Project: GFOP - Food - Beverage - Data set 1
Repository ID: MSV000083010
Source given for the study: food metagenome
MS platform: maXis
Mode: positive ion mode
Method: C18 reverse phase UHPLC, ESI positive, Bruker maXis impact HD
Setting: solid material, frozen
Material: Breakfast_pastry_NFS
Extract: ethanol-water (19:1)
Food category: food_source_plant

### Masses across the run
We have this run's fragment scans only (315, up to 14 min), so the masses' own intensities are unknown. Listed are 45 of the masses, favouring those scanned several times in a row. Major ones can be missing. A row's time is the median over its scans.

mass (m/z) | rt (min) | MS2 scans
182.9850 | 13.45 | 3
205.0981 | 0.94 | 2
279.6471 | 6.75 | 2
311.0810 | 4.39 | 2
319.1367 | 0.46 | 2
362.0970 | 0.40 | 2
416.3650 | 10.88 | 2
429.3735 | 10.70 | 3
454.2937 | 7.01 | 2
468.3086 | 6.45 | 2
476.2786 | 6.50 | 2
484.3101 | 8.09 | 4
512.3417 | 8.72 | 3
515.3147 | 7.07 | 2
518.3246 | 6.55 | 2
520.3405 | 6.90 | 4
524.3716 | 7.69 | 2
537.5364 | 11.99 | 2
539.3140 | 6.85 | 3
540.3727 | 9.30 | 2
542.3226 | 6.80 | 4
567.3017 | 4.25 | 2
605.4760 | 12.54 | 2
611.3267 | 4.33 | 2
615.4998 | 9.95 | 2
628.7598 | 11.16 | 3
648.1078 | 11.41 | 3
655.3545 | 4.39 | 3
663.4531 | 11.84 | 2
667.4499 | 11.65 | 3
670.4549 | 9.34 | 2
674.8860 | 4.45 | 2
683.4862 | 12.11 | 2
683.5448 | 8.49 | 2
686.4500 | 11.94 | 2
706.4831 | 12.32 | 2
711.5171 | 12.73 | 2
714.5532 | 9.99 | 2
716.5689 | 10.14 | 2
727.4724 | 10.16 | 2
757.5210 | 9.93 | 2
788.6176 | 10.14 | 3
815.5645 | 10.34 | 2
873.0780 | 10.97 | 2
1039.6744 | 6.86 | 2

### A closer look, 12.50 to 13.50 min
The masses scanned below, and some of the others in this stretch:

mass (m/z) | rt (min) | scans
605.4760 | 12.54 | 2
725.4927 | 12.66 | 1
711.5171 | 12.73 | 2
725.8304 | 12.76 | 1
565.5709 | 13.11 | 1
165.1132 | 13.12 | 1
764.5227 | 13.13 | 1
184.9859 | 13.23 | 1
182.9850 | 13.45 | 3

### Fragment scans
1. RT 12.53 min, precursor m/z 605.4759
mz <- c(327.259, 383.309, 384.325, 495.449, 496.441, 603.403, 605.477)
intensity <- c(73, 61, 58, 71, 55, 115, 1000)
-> Ion formula C35H66NaO6+; adduct and structure open. A better scan would help confirm this.

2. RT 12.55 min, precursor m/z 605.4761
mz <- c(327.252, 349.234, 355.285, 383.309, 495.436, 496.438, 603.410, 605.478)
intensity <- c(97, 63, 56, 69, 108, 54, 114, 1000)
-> Ion formula C35H66NaO6+; adduct and structure open. A better scan would help confirm this.

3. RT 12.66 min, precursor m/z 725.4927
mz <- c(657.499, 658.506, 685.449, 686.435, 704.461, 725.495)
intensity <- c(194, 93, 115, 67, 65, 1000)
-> Ion formula probably C39H73NaO8P+. What was isolated is the M+2 isotope of that ion.

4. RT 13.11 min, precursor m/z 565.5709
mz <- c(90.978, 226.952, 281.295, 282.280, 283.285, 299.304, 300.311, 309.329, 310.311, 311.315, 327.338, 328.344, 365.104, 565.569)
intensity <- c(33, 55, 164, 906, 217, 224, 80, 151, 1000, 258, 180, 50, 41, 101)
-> [M+H]+ of C36H72N2O2; a weak lead is N-[2-(hexadecanoylamino)ethyl]octadecanamide, CCCCCCCCCCCCCCCCCC(=O)NCCNC(=O)CCCCCCCCCCCCCCC or something close to it. (p = 0.64).
Peaks:
- m/z 565.569 C36H73N2O2+ precursor
- m/z 327.338 C20H43N2O+
- m/z 310.311 C20H40NO+
- m/z 282.280 C18H36NO+
- m/z 281.295 C18H37N2+

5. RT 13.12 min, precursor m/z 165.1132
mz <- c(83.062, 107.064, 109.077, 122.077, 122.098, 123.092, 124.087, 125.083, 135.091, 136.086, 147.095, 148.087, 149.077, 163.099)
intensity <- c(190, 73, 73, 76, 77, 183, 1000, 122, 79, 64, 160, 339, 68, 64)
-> Ion formula probably C8H13N4+. (p = 0.81).
Peaks:
- m/z 148.087 C8H10N3+ (NH3 lost)
- m/z 136.086 C7H10N3+ (CH3N lost)
- m/z 125.083 C5H9N4+ (C3H4 lost)
- m/z 124.087 C6H10N3+ (C2H3N lost)
- m/z 123.092 C7H11N2+ (CH2N2 lost)

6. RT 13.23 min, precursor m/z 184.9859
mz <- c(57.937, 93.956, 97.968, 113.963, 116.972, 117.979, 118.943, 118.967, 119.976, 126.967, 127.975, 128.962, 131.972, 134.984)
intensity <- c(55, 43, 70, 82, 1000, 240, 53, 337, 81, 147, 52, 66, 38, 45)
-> Reads as inorganic or metal-containing ion. (p = 0.80)

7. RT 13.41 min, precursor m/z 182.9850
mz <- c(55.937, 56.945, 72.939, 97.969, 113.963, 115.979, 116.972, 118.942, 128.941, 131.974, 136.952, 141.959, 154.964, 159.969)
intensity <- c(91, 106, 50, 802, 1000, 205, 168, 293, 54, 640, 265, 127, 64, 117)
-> Reads as inorganic or metal-containing ion. (p = 0.80)

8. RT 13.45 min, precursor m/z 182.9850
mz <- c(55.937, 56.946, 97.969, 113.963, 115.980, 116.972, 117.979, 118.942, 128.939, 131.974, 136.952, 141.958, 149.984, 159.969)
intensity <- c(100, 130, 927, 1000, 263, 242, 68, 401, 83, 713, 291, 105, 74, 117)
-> Reads as inorganic or metal-containing ion. (p = 0.80)

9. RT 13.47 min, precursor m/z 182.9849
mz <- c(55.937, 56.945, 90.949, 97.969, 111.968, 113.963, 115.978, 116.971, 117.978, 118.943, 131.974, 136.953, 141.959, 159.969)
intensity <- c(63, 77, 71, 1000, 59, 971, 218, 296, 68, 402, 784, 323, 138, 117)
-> Reads as inorganic or metal-containing ion. (p = 0.80)

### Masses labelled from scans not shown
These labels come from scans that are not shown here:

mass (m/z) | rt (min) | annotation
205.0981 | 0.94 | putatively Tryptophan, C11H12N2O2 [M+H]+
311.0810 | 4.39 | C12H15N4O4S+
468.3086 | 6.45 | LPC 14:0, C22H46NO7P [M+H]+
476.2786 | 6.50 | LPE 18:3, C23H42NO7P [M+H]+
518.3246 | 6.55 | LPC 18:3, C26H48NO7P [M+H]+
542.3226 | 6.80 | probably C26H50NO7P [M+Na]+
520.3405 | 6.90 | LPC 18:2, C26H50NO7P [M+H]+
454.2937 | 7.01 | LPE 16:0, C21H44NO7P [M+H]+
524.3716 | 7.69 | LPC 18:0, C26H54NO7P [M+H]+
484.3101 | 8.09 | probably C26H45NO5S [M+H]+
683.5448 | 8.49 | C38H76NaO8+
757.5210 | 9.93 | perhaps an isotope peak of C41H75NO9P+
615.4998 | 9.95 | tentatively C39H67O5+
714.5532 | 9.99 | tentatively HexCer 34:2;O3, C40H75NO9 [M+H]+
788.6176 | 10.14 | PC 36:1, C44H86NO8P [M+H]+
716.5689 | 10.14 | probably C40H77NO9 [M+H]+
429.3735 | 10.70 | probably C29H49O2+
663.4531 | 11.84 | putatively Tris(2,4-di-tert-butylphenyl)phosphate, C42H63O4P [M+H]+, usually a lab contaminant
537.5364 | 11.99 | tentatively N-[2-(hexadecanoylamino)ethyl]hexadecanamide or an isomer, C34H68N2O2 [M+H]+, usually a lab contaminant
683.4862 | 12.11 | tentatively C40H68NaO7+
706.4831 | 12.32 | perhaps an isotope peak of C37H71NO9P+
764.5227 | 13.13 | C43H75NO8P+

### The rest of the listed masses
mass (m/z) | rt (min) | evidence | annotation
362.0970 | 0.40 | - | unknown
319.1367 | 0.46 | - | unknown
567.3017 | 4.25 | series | probably a PEG-type polymer or detergent, one of a series 44.026 Da apart in neutral mass
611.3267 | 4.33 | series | probably a PEG-type polymer or detergent, one of a series 44.026 Da apart in neutral mass
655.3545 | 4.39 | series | probably a PEG-type polymer or detergent, one of a series 44.026 Da apart in neutral mass
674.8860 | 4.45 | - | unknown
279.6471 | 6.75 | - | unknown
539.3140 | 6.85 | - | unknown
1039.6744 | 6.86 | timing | probably [2M+H]+ of the molecule that gives 520.3405 (LPC 18:2)
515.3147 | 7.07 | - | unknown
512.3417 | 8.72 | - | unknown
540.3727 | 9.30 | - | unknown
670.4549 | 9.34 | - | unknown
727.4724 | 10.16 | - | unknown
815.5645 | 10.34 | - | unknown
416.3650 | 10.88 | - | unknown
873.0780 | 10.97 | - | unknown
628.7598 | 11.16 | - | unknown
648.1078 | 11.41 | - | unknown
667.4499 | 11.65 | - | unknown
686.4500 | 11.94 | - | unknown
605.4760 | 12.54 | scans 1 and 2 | probably C35H66NaO6+
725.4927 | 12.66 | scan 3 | perhaps an isotope peak of C39H73NaO8P+
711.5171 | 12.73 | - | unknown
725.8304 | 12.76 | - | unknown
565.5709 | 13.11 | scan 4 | tentatively N-[2-(hexadecanoylamino)ethyl]octadecanamide or an isomer, C36H72N2O2 [M+H]+, usually a lab contaminant
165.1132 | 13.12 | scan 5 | tentatively C8H13N4+
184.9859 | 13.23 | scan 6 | probably an inorganic or metal-containing ion
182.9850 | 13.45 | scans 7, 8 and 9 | probably an inorganic or metal-containing ion

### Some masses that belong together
- At 6.90 min, 2 masses probably come from one molecule, LPC 18:2 (C26H50NO7P): 520.3405 [M+H]+ and 1039.6744 [2M+H]+.